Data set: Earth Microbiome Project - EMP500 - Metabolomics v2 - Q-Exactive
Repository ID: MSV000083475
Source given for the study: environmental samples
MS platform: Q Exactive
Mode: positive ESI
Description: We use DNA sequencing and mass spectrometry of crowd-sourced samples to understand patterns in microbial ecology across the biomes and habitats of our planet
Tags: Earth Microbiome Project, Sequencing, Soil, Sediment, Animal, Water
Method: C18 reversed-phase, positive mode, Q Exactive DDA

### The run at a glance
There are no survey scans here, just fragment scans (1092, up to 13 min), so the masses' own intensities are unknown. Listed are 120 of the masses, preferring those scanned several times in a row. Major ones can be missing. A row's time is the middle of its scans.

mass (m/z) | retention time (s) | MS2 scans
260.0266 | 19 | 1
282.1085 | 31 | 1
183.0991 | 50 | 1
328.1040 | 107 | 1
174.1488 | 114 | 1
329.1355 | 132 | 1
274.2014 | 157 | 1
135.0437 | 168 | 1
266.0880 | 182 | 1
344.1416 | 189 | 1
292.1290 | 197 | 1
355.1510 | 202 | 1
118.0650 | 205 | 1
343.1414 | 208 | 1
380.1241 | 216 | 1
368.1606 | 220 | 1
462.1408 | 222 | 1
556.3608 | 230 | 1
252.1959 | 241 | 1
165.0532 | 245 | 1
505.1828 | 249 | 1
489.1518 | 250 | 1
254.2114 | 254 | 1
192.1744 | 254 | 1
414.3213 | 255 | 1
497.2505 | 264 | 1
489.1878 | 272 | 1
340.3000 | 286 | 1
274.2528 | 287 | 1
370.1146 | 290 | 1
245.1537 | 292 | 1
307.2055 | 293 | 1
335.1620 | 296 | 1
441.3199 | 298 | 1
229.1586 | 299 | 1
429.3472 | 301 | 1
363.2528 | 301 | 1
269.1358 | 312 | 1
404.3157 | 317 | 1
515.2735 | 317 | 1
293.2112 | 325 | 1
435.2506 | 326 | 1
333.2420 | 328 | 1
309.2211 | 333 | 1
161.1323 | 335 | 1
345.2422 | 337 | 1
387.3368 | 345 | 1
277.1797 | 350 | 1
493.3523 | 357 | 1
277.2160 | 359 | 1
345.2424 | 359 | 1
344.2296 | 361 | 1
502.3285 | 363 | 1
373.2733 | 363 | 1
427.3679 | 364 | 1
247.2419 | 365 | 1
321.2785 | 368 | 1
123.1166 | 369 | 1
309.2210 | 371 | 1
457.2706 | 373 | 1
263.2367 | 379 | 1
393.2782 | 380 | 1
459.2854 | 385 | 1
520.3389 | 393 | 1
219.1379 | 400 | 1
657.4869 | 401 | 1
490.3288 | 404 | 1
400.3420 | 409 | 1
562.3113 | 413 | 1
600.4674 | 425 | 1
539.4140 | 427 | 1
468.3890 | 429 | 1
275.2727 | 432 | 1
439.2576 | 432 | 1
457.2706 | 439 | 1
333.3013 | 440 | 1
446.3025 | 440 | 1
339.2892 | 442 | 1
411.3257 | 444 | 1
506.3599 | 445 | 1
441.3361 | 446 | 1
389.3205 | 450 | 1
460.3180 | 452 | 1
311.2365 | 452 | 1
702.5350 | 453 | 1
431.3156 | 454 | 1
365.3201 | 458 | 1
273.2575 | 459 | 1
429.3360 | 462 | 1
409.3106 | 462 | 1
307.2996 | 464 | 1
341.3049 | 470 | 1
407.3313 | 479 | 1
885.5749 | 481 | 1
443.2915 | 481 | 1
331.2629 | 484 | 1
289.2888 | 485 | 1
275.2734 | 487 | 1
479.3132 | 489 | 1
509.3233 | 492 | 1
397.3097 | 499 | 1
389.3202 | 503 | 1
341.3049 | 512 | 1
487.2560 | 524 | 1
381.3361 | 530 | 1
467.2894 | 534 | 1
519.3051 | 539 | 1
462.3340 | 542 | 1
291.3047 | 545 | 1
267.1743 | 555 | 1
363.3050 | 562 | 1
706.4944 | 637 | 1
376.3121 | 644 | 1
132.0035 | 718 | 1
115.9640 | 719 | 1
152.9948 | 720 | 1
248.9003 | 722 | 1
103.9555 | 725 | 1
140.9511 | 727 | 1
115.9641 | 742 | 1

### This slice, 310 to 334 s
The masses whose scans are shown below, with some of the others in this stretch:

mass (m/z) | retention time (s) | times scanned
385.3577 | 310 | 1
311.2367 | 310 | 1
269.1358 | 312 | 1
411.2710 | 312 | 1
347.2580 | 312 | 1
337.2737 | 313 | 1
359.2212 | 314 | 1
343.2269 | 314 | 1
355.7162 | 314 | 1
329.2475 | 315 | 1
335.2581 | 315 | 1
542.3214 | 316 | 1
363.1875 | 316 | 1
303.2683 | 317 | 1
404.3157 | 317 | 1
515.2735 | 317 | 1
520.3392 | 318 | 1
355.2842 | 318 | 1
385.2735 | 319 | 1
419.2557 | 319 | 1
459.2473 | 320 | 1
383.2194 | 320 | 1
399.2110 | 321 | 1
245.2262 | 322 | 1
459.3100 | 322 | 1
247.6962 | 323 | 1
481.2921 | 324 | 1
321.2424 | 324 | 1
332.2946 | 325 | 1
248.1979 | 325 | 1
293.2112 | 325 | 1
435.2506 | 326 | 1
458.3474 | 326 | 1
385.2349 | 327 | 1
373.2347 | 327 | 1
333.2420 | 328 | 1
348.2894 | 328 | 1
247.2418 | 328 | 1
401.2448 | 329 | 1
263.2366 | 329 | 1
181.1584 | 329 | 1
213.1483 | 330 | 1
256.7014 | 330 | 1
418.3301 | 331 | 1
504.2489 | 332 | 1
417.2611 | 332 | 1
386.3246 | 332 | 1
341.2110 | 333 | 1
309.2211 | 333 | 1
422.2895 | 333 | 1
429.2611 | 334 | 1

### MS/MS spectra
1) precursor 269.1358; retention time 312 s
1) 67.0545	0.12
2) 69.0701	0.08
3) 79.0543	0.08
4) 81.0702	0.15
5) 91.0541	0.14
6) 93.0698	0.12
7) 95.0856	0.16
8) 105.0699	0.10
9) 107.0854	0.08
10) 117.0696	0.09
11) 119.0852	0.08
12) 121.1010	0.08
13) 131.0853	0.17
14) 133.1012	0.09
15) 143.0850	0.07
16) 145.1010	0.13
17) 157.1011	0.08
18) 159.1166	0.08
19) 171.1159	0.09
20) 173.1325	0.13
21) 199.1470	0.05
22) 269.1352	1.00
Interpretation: Best ion formula, uncertain: C12H22NaO5+. This spectrum alone may not be enough to confirm it.
Peak formulas, by exact mass: m/z 67.0545 C5H7+; m/z 69.0701 C5H9+; m/z 79.0543 C6H7+; m/z 81.0702 C6H9+ loss of C6H13NaO5; m/z 91.0541 C7H7+; m/z 93.0698 C7H9+; m/z 95.0856 C7H11+ loss of C5H11NaO5; m/z 105.0699 C8H9+; m/z 107.0854 C8H11+; m/z 117.0696 C9H9+; m/z 119.0852 C9H11+; m/z 131.0853 C10H11+; m/z 133.1012 C10H13+; m/z 143.0850 C11H11+; m/z 145.1010 C11H13+; m/z 269.1352 C12H22NaO5+ (precursor)

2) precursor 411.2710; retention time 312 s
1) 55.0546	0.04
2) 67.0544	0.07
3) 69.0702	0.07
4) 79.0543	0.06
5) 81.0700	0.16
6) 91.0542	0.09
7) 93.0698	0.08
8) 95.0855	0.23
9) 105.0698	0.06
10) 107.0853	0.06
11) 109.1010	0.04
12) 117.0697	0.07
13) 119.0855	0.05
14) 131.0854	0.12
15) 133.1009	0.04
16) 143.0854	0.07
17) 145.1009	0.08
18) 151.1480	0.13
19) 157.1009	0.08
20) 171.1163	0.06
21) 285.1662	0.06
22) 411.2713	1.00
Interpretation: Best ion formula, uncertain: C21H40NaO6+. This ion alone may not settle the call.
Peak formulas, by exact mass: m/z 55.0546 C4H7+; m/z 67.0544 C5H7+; m/z 69.0702 C5H9+; m/z 79.0543 C6H7+; m/z 81.0700 C6H9+; m/z 91.0542 C7H7+; m/z 93.0698 C7H9+; m/z 95.0855 C7H11+; m/z 105.0698 C8H9+; m/z 107.0853 C8H11+; m/z 109.1010 C8H13+; m/z 117.0697 C9H9+; m/z 119.0855 C9H11+; m/z 131.0854 C10H11+; m/z 133.1009 C10H13+; m/z 143.0854 C11H11+; m/z 145.1009 C11H13+; m/z 151.1480 C11H19+; m/z 157.1009 C12H13+; m/z 171.1163 C13H15+; m/z 285.1662 C13H26NaO5+ loss of C8H14O; m/z 411.2713 C21H40NaO6+ (precursor)

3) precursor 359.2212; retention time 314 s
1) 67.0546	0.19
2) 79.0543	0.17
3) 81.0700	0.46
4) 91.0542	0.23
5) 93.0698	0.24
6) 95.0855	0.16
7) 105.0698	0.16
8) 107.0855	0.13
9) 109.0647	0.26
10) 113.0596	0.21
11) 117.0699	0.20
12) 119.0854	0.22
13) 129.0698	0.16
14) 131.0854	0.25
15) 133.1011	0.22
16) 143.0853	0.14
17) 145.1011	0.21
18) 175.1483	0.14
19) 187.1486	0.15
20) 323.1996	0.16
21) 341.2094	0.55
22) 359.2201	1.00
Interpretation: C22H31O4+; most likely C22H30O4 as [M+H]+. No structure assigned.
Candidates for C22H30O4 [M+H]+, with the chance of each: 0.19 Canrenoic acid, CC12CCC(=O)C=C1C=CC1C2CCC2(C)C1CCC2(O)CCC(=O)O; 0.81 something else
Peak formulas, by exact mass: m/z 67.0546 C5H7+; m/z 79.0543 C6H7+; m/z 81.0700 C6H9+; m/z 91.0542 C7H7+; m/z 93.0698 C7H9+; m/z 95.0855 C7H11+; m/z 105.0698 C8H9+; m/z 107.0855 C8H11+; m/z 109.0647 C7H9O+; m/z 113.0596 C6H9O2+; m/z 117.0699 C9H9+; m/z 119.0854 C9H11+; m/z 129.0698 C10H9+; m/z 131.0854 C10H11+; m/z 133.1011 C10H13+; m/z 143.0853 C11H11+; m/z 145.1011 C11H13+; m/z 175.1483 C13H19+ loss of C9H12O4; m/z 187.1486 C14H19+ loss of C8H12O4; m/z 323.1996 C22H27O2+ loss of 2 H2O; m/z 359.2201 C22H31O4+ (precursor)

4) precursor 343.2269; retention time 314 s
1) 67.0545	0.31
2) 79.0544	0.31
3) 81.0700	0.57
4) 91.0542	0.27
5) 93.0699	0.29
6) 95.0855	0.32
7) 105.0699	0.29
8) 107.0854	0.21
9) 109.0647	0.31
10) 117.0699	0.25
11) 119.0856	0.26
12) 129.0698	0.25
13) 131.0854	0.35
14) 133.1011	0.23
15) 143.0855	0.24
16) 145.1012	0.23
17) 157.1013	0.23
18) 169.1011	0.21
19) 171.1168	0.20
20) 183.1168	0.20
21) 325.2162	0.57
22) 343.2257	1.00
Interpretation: Ion formula C22H31O3+; adduct and structure open.
Peak formulas, by exact mass: m/z 67.0545 C5H7+; m/z 79.0544 C6H7+; m/z 81.0700 C6H9+; m/z 91.0542 C7H7+; m/z 93.0699 C7H9+; m/z 95.0855 C7H11+; m/z 105.0699 C8H9+; m/z 107.0854 C8H11+; m/z 109.0647 C7H9O+; m/z 117.0699 C9H9+; m/z 119.0856 C9H11+; m/z 129.0698 C10H9+; m/z 131.0854 C10H11+; m/z 133.1011 C10H13+; m/z 143.0855 C11H11+; m/z 145.1012 C11H13+ loss of C11H18O3; m/z 157.1013 C12H13+ loss of C10H18O3; m/z 169.1011 C13H13+ loss of C9H18O3; m/z 171.1168 C13H15+ loss of C9H16O3; m/z 183.1168 C14H15+ loss of C8H16O3; m/z 325.2162 C22H29O2+ loss of H2O; m/z 343.2257 C22H31O3+ (precursor)

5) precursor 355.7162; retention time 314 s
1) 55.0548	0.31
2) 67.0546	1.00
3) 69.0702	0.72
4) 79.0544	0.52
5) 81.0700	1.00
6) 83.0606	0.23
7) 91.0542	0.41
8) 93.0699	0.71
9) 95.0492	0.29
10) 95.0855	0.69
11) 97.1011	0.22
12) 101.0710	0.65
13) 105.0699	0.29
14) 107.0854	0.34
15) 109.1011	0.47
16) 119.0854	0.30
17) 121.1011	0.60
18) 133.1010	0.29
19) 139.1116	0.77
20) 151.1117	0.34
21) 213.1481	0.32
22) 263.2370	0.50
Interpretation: Fragments with one fitting formula: 151.1117 C10H15O+, 139.1116 C9H15O+, 133.1010 C10H13+, 119.0854 C9H11+, 109.1011 C8H13+, 107.0854 C8H11+, 105.0699 C8H9+, 101.0710 C4H9N2O+, 97.1011 C7H13+, 95.0855 C7H11+, 95.0492 C6H7O+, 93.0699 C7H9+, 91.0542 C7H7+, 83.0606 C4H7N2+, 81.0700 C6H9+, 79.0544 C6H7+, 69.0702 C5H9+, 67.0546 C5H7+. Commonly read as 91.0542 (benzyl or tropylium), though other structures fit.

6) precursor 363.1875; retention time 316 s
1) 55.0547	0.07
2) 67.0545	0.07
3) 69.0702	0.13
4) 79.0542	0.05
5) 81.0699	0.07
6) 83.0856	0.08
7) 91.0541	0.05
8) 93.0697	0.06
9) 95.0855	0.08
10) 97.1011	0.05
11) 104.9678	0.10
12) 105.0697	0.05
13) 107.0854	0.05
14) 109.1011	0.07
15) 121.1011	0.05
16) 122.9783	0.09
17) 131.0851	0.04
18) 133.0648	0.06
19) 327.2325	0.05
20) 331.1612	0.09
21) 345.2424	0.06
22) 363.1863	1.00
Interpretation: Losses from the precursor: CH4O to 331.1612. Fragments with one fitting formula: 131.0851 C10H11+, 109.1011 C8H13+, 107.0854 C8H11+, 105.0697 C8H9+, 97.1011 C7H13+, 95.0855 C7H11+, 93.0697 C7H9+, 91.0541 C7H7+, 83.0856 C6H11+, 81.0699 C6H9+, 79.0542 C6H7+, 69.0702 C5H9+, 67.0545 C5H7+. Commonly read as 91.0541 (benzyl or tropylium), though other structures fit.

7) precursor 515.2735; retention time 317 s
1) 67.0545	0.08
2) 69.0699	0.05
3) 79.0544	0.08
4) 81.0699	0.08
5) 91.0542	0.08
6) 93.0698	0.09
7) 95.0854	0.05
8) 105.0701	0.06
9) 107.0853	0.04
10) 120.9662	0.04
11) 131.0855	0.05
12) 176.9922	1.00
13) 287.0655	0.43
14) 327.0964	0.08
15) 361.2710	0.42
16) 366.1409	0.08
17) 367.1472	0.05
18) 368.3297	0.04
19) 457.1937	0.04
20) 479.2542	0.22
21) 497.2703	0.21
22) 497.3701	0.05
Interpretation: Fragments with one fitting formula: 131.0855 C10H11+, 105.0701 C8H9+, 95.0854 C7H11+, 93.0698 C7H9+, 91.0542 C7H7+, 81.0699 C6H9+, 79.0544 C6H7+, 67.0545 C5H7+.

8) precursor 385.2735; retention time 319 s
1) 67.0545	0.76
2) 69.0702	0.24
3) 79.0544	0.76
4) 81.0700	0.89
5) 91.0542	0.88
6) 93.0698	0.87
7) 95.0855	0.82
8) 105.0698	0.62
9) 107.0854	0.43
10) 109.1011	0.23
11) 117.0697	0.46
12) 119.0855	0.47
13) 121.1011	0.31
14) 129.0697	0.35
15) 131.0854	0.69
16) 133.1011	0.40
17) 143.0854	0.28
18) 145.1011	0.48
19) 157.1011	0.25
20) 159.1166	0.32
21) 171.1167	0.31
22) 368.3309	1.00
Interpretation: Ion formula C25H37O3+; adduct and structure open.
Peak formulas, by exact mass: m/z 67.0545 C5H7+; m/z 69.0702 C5H9+; m/z 79.0544 C6H7+; m/z 81.0700 C6H9+; m/z 91.0542 C7H7+; m/z 93.0698 C7H9+; m/z 95.0855 C7H11+; m/z 105.0698 C8H9+; m/z 107.0854 C8H11+; m/z 109.1011 C8H13+; m/z 117.0697 C9H9+; m/z 119.0855 C9H11+; m/z 129.0697 C10H9+; m/z 131.0854 C10H11+; m/z 133.1011 C10H13+; m/z 143.0854 C11H11+; m/z 145.1011 C11H13+; m/z 157.1011 C12H13+; m/z 159.1166 C12H15+; m/z 171.1167 C13H15+

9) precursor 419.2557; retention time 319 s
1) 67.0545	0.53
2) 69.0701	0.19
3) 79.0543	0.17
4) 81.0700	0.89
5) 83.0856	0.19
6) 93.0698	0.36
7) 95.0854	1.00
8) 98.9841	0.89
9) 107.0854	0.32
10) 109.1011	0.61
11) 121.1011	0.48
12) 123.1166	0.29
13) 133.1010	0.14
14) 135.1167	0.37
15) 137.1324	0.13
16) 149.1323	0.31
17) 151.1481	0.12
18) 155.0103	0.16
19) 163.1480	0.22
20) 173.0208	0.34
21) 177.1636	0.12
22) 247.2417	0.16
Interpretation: A weak lead: LPA O-18:3, C21H39O6P, [M+H]+.
Peak formulas, by exact mass: m/z 67.0545 C5H7+; m/z 69.0701 C5H9+; m/z 79.0543 C6H7+; m/z 81.0700 C6H9+; m/z 83.0856 C6H11+; m/z 93.0698 C7H9+; m/z 95.0854 C7H11+; m/z 98.9841 H4O4P+; m/z 107.0854 C8H11+; m/z 109.1011 C8H13+; m/z 123.1166 C9H15+; m/z 133.1010 C10H13+; m/z 135.1167 C10H15+; m/z 137.1324 C10H17+; m/z 149.1323 C11H17+; m/z 151.1481 C11H19+; m/z 155.0103 C3H8O5P+; m/z 163.1480 C12H19+; m/z 173.0208 C3H10O6P+; m/z 177.1636 C13H21+; m/z 247.2417 C18H31+ loss of C3H9O6P

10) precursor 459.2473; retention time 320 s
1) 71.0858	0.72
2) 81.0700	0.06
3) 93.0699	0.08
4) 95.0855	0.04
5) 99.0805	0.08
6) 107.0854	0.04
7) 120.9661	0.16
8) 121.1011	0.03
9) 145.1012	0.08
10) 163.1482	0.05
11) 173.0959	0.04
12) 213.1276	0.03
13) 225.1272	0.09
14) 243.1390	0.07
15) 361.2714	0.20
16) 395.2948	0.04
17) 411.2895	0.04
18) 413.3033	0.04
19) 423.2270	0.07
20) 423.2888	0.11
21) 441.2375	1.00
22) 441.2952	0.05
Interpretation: Best ion formula, uncertain: C21H41NaO7P+. This ion alone may not settle the call.
Peak formulas, by exact mass: m/z 71.0858 C5H11+; m/z 81.0700 C6H9+; m/z 93.0699 C7H9+; m/z 99.0805 C6H11O+; m/z 145.1012 C11H13+; m/z 163.1482 C12H19+; m/z 173.0959 C12H13O+; m/z 225.1272 C16H17O+; m/z 361.2714 C21H38NaO3+ loss of H3PO4; m/z 441.2375 C21H39NaO6P+ loss of H2O

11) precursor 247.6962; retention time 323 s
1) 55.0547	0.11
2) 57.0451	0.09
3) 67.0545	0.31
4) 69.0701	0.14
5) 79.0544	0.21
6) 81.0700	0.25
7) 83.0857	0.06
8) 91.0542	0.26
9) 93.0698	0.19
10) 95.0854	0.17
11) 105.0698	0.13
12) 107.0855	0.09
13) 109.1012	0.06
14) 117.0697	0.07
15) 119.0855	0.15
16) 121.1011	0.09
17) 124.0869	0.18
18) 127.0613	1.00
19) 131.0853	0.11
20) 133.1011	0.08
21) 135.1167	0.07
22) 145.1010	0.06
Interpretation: No annotation.

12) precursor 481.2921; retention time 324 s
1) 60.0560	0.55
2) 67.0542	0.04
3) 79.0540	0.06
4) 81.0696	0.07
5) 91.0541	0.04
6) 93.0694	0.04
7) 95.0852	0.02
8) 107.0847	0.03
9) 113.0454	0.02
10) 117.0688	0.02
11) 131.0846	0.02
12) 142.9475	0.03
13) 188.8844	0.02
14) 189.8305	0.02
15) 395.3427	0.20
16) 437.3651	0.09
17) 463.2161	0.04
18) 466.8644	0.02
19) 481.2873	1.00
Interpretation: Fragments with one fitting formula: 93.0694 C7H9+, 91.0541 C7H7+, 81.0696 C6H9+, 79.0540 C6H7+, 67.0542 C5H7+.

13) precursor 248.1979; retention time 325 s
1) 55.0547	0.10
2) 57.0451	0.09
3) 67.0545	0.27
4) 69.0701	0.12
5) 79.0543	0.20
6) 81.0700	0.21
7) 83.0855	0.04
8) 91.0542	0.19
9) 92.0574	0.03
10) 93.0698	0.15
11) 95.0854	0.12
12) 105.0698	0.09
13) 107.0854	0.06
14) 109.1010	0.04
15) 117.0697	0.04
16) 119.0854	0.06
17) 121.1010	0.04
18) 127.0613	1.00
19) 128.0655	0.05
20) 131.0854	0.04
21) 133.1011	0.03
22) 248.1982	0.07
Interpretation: Fragments with one fitting formula: 95.0854 C7H11+, 81.0700 C6H9+, 69.0701 C5H9+, 67.0545 C5H7+, 57.0451 C2H5N2+.

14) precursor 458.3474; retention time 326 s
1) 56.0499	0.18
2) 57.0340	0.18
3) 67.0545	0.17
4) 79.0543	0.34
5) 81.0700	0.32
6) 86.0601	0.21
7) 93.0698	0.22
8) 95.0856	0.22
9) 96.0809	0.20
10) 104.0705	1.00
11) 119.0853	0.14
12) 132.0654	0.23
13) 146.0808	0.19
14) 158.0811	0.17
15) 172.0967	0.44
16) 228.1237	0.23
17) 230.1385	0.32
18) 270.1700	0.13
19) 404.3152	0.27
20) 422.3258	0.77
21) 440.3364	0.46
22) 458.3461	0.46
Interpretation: Best ion formula, uncertain: C25H48NO6+.
Peak formulas, by exact mass: m/z 56.0499 C3H6N+; m/z 57.0340 C3H5O+; m/z 67.0545 C5H7+; m/z 79.0543 C6H7+; m/z 81.0700 C6H9+; m/z 86.0601 C4H8NO+; m/z 93.0698 C7H9+; m/z 95.0856 C7H11+; m/z 96.0809 C6H10N+; m/z 104.0705 C4H10NO2+; m/z 119.0853 C9H11+; m/z 132.0654 C5H10NO3+; m/z 146.0808 C6H12NO3+; m/z 158.0811 C7H12NO3+; m/z 172.0967 C8H14NO3+; m/z 228.1237 C11H18NO4+; m/z 230.1385 C11H20NO4+; m/z 270.1700 C14H24NO4+ loss of C11H24O2; m/z 404.3152 C25H42NO3+ loss of 3 H2O; m/z 422.3258 C25H44NO4+ loss of 2 H2O; m/z 440.3364 C25H46NO5+ loss of H2O; m/z 458.3461 C25H48NO6+ (precursor)

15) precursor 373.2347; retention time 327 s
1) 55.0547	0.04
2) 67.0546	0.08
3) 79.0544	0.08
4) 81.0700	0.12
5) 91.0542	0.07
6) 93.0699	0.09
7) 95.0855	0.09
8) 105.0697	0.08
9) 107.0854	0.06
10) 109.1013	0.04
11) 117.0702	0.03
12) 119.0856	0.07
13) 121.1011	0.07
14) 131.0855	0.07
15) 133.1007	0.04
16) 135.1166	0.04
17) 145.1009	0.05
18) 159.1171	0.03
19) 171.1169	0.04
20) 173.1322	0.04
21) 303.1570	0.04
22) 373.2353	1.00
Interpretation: C21H34NaO4+; most likely C21H34O4 as [M+Na]+. No structure assigned.
Candidates for C21H34O4 [M+Na]+, with the chance of each: 0.10 Tetrahydrocorticosterone, CC12CC(O)C3C(CCC4CC(O)CCC43C)C1CCC2C(=O)CO; 0.90 something else
Peak formulas, by exact mass: m/z 55.0547 C4H7+; m/z 67.0546 C5H7+; m/z 79.0544 C6H7+; m/z 81.0700 C6H9+; m/z 91.0542 C7H7+; m/z 93.0699 C7H9+; m/z 95.0855 C7H11+; m/z 105.0697 C8H9+; m/z 107.0854 C8H11+; m/z 109.1013 C8H13+; m/z 117.0702 C9H9+; m/z 119.0856 C9H11+; m/z 131.0855 C10H11+; m/z 133.1007 C10H13+; m/z 135.1166 C10H15+; m/z 145.1009 C11H13+; m/z 159.1171 C12H15+; m/z 171.1169 C13H15+; m/z 173.1322 C13H17+; m/z 303.1570 C16H24NaO4+ loss of C5H10; m/z 373.2353 C21H34NaO4+ (precursor)

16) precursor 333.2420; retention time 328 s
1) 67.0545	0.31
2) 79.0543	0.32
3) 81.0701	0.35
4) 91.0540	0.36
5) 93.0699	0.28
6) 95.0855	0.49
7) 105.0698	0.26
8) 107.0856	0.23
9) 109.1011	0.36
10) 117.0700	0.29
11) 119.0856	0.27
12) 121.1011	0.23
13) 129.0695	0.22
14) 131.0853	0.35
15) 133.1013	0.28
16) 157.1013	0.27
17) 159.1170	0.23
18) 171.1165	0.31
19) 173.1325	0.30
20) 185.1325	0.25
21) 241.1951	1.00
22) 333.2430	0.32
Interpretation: Appears at about the same time as scan 15, and together they fit one molecule, C21H34O4, as [M+Na]+ there and [M+H-H2O]+ here. That would make the ion C21H33O3+.
Peak formulas, by exact mass: m/z 67.0545 C5H7+; m/z 79.0543 C6H7+; m/z 81.0701 C6H9+; m/z 91.0540 C7H7+; m/z 93.0699 C7H9+; m/z 95.0855 C7H11+; m/z 105.0698 C8H9+; m/z 107.0856 C8H11+; m/z 109.1011 C8H13+; m/z 117.0700 C9H9+; m/z 119.0856 C9H11+; m/z 129.0695 C10H9+; m/z 131.0853 C10H11+; m/z 133.1013 C10H13+; m/z 157.1013 C12H13+ loss of C9H20O3; m/z 159.1170 C12H15+ loss of C9H18O3; m/z 171.1165 C13H15+ loss of C8H18O3; m/z 173.1325 C13H17+ loss of C8H16O3; m/z 185.1325 C14H17+ loss of C7H16O3; m/z 241.1951 C18H25+ loss of C3H8O3; m/z 333.2430 C21H33O3+ (precursor)

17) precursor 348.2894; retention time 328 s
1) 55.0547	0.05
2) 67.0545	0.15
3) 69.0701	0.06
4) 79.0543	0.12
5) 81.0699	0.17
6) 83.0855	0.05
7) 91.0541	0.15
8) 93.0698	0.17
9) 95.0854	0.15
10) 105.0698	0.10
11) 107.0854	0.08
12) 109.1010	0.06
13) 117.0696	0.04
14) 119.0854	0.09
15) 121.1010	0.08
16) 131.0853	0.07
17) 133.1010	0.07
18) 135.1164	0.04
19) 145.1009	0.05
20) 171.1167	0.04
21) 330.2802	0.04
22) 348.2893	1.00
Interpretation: Ion formula C22H38NO2+; adduct and structure open.
Peak formulas, by exact mass: m/z 55.0547 C4H7+; m/z 67.0545 C5H7+; m/z 69.0701 C5H9+; m/z 79.0543 C6H7+; m/z 81.0699 C6H9+; m/z 83.0855 C6H11+; m/z 91.0541 C7H7+; m/z 93.0698 C7H9+; m/z 95.0854 C7H11+; m/z 105.0698 C8H9+; m/z 107.0854 C8H11+; m/z 109.1010 C8H13+; m/z 117.0696 C9H9+; m/z 119.0854 C9H11+; m/z 131.0853 C10H11+; m/z 133.1010 C10H13+; m/z 135.1164 C10H15+; m/z 145.1009 C11H13+; m/z 171.1167 C13H15+; m/z 348.2893 C22H38NO2+ (precursor)

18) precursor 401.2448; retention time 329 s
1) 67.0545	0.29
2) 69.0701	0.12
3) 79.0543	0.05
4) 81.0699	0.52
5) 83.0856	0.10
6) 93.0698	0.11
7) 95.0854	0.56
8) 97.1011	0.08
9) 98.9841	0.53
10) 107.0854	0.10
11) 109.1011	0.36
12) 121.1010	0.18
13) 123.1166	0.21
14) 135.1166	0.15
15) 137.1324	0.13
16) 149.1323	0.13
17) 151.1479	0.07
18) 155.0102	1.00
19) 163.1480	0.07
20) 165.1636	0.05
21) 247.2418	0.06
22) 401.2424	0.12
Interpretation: C21H38O5P+; most likely C21H37O5P as [M+H]+. No structure assigned.
Candidates for C21H37O5P [M+H]+, with the chance of each: 0.16 CCC=CCC=CCC=CCCCCCCCCOCC1COP(=O)(O)O1 (in silico); 0.84 something else
Peak formulas, by exact mass: m/z 67.0545 C5H7+; m/z 69.0701 C5H9+; m/z 79.0543 C6H7+; m/z 81.0699 C6H9+; m/z 83.0856 C6H11+; m/z 93.0698 C7H9+; m/z 95.0854 C7H11+; m/z 97.1011 C7H13+; m/z 98.9841 H4O4P+; m/z 107.0854 C8H11+; m/z 109.1011 C8H13+; m/z 123.1166 C9H15+; m/z 135.1166 C10H15+; m/z 137.1324 C10H17+; m/z 149.1323 C11H17+; m/z 151.1479 C11H19+; m/z 155.0102 C3H8O5P+; m/z 163.1480 C12H19+; m/z 165.1636 C12H21+; m/z 247.2418 C18H31+ loss of C3H7O5P; m/z 401.2424 C21H38O5P+ (precursor)

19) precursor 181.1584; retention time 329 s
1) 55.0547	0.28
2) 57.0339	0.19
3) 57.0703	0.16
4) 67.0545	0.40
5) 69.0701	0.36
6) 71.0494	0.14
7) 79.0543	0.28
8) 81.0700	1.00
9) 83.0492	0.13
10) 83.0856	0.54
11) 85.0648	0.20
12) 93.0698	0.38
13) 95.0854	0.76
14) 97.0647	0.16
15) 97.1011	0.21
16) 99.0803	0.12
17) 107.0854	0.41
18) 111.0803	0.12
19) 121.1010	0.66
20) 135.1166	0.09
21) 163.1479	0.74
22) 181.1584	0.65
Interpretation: Ion formula C12H21O+; adduct and structure open.
Peak formulas, by exact mass: m/z 55.0547 C4H7+ loss of C8H14O; m/z 57.0339 C3H5O+ loss of C9H16; m/z 57.0703 C4H9+ loss of C8H12O; m/z 67.0545 C5H7+ loss of C7H14O; m/z 69.0701 C5H9+ loss of C7H12O; m/z 71.0494 C4H7O+ loss of C8H14; m/z 79.0543 C6H7+ loss of C6H14O; m/z 81.0700 C6H9+ loss of C6H12O; m/z 83.0492 C5H7O+ loss of C7H14; m/z 83.0856 C6H11+ loss of C6H10O; m/z 85.0648 C5H9O+ loss of C7H12; m/z 93.0698 C7H9+ loss of C5H12O; m/z 95.0854 C7H11+ loss of C5H10O; m/z 97.0647 C6H9O+ loss of C6H12; m/z 97.1011 C7H13+ loss of C5H8O; m/z 99.0803 C6H11O+ loss of C6H10; m/z 107.0854 C8H11+ loss of C4H10O; m/z 111.0803 C7H11O+ loss of C5H10; m/z 135.1166 C10H15+ loss of C2H6O; m/z 163.1479 C12H19+ loss of H2O; m/z 181.1584 C12H21O+ (precursor)

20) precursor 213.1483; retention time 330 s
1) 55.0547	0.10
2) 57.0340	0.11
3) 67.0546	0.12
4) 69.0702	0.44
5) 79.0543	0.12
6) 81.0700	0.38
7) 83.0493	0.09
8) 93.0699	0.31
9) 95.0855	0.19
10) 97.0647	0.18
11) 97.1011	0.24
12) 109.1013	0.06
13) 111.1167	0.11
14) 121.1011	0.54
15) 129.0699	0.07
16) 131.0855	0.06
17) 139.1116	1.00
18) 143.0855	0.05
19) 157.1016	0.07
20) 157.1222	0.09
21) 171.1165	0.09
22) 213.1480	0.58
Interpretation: Ion formula C12H21O3+; adduct and structure open.
Peak formulas, by exact mass: m/z 55.0547 C4H7+ loss of C8H14O3; m/z 57.0340 C3H5O+ loss of C9H16O2; m/z 67.0546 C5H7+ loss of C7H14O3; m/z 69.0702 C5H9+ loss of C7H12O3; m/z 79.0543 C6H7+ loss of C6H14O3; m/z 81.0700 C6H9+ loss of C6H12O3; m/z 83.0493 C5H7O+ loss of C7H14O2; m/z 93.0699 C7H9+ loss of C5H12O3; m/z 95.0855 C7H11+ loss of C5H10O3; m/z 97.0647 C6H9O+ loss of C6H12O2; m/z 97.1011 C7H13+ loss of C5H8O3; m/z 109.1013 C8H13+ loss of C4H8O3; m/z 111.1167 C8H15+ loss of C4H6O3; m/z 129.0699 C10H9+; m/z 131.0855 C10H11+; m/z 139.1116 C9H15O+ loss of C3H6O2; m/z 143.0855 C11H11+; m/z 157.1222 C9H17O2+ loss of C3H4O; m/z 213.1480 C12H21O3+ (precursor)

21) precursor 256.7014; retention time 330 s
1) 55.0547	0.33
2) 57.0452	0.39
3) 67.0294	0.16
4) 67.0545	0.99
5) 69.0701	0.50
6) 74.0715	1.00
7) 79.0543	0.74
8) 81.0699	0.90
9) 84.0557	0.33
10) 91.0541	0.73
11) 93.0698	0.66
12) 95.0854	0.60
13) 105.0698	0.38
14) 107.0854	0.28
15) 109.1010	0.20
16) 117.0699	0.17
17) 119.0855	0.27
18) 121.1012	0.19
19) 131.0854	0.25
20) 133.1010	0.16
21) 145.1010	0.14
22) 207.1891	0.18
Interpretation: No confident match or formula.

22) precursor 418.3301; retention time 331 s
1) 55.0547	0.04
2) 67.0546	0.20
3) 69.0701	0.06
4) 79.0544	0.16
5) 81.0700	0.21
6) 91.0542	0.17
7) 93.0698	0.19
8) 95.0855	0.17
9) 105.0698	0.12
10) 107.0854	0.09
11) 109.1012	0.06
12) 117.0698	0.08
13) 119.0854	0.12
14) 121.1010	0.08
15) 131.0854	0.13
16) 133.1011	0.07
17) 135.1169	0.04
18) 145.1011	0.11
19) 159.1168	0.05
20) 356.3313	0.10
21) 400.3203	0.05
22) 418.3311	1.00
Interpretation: Ion formula C26H44NO3+; adduct and structure open.
Peak formulas, by exact mass: m/z 55.0547 C4H7+; m/z 67.0546 C5H7+; m/z 69.0701 C5H9+; m/z 79.0544 C6H7+; m/z 81.0700 C6H9+; m/z 91.0542 C7H7+; m/z 93.0698 C7H9+; m/z 95.0855 C7H11+; m/z 105.0698 C8H9+; m/z 107.0854 C8H11+; m/z 109.1012 C8H13+; m/z 117.0698 C9H9+; m/z 119.0854 C9H11+; m/z 131.0854 C10H11+; m/z 133.1011 C10H13+; m/z 135.1169 C10H15+; m/z 145.1011 C11H13+; m/z 159.1168 C12H15+; m/z 356.3313 C25H42N+ loss of CH2O3; m/z 400.3203 C26H42NO2+ loss of H2O; m/z 418.3311 C26H44NO3+ (precursor)

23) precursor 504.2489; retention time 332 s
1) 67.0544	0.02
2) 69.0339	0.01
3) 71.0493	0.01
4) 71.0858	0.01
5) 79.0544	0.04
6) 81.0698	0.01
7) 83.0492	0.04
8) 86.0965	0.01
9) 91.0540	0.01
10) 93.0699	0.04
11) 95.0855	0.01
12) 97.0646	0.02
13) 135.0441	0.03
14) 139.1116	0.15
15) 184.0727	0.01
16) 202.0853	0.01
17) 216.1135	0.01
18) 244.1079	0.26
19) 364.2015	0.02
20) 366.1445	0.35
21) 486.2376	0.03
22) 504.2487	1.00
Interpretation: C29H34N3O5+; most likely C29H33N3O5 as [M+H]+. No structure assigned.
Peak formulas, by exact mass: m/z 67.0544 C5H7+; m/z 79.0544 C6H7+; m/z 83.0492 C5H7O+; m/z 93.0699 C7H9+; m/z 97.0646 C6H9O+; m/z 135.0441 C8H7O2+; m/z 139.1116 C9H15O+; m/z 244.1079 C13H14N3O2+; m/z 364.2015 C22H26N3O2+ loss of C7H8O3; m/z 366.1445 C20H20N3O4+ loss of C9H14O; m/z 486.2376 C29H32N3O4+ loss of H2O; m/z 504.2487 C29H34N3O5+ (precursor)

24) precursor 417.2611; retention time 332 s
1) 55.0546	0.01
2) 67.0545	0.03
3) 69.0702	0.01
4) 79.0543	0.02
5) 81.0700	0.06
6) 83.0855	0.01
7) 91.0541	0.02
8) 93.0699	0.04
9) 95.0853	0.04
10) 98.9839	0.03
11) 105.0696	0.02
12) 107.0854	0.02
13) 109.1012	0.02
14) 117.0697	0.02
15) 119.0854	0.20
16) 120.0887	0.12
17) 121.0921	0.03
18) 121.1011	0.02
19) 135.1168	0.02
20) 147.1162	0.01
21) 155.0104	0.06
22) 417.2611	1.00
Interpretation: Best ion formula, uncertain: C23H38NaO5+.
Peak formulas, by exact mass: m/z 55.0546 C4H7+; m/z 67.0545 C5H7+; m/z 69.0702 C5H9+; m/z 79.0543 C6H7+; m/z 81.0700 C6H9+; m/z 83.0855 C6H11+; m/z 91.0541 C7H7+; m/z 93.0699 C7H9+; m/z 95.0853 C7H11+; m/z 105.0696 C8H9+; m/z 107.0854 C8H11+; m/z 109.1012 C8H13+; m/z 117.0697 C9H9+; m/z 119.0854 C9H11+; m/z 135.1168 C10H15+; m/z 147.1162 C11H15+; m/z 417.2611 C23H38NaO5+ (precursor)

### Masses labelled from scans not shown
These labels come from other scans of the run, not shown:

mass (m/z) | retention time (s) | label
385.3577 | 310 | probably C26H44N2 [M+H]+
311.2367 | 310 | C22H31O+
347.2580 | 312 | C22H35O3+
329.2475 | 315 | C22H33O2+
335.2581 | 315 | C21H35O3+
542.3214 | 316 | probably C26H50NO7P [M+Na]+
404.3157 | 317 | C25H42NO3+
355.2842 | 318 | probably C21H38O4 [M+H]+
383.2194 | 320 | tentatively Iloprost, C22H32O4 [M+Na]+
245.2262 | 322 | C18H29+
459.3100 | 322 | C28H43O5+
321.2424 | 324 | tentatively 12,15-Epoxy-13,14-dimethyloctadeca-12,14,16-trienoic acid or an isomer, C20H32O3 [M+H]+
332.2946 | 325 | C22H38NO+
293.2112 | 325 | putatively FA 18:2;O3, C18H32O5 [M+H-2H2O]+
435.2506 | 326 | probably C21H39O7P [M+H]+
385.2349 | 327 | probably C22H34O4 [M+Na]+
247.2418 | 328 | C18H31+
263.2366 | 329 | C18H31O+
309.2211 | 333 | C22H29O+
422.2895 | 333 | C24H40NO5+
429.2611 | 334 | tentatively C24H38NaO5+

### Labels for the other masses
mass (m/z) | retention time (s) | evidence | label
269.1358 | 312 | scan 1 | tentatively C12H22NaO5+
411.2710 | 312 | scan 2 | tentatively C21H40NaO6+
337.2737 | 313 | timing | probably [M+H-H2O]+ of the molecule that gives 355.2842 (C21H38O4)
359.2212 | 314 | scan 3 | probably C22H30O4 [M+H]+
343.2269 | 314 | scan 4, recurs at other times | C22H31O3+ (perhaps background, or a peak's tail)
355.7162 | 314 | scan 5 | unknown
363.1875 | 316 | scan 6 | unknown
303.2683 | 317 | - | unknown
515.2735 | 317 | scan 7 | unknown
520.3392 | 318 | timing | probably [M+H]+ of the molecule that gives 542.3214 (C26H50NO7P)
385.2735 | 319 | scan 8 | C25H37O3+
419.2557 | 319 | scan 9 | tentatively LPA O-18:3, C21H39O6P [M+H]+
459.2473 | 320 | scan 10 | tentatively C21H41NaO7P+
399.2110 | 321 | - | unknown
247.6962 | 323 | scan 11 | unknown
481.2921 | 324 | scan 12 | unknown
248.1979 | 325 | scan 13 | unknown
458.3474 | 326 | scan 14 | tentatively C25H48NO6+
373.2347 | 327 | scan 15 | probably C21H34O4 [M+Na]+
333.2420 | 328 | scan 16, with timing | probably [M+H-H2O]+ of the molecule that gives 373.2347 (C21H34O4)
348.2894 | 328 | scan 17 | C22H38NO2+
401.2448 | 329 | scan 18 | probably C21H37O5P [M+H]+
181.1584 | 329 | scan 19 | C12H21O+
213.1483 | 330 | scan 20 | C12H21O3+
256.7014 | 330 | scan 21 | unknown
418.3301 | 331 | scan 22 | C26H44NO3+
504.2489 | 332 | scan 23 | probably C29H33N3O5 [M+H]+
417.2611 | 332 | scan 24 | tentatively C23H38NaO5+
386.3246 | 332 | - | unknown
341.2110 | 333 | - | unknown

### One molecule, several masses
- At 316 s, 2 masses probably come from one molecule, C26H50NO7P: 542.3214 [M+Na]+ and 520.3392 [M+H]+.
- At 318 s, 2 masses probably come from one molecule, C21H38O4: 355.2842 [M+H]+ and 337.2737 [M+H-H2O]+.
- At 327 s, 2 masses probably come from one molecule, C21H34O4: 373.2347 [M+Na]+ and 333.2420 [M+H-H2O]+.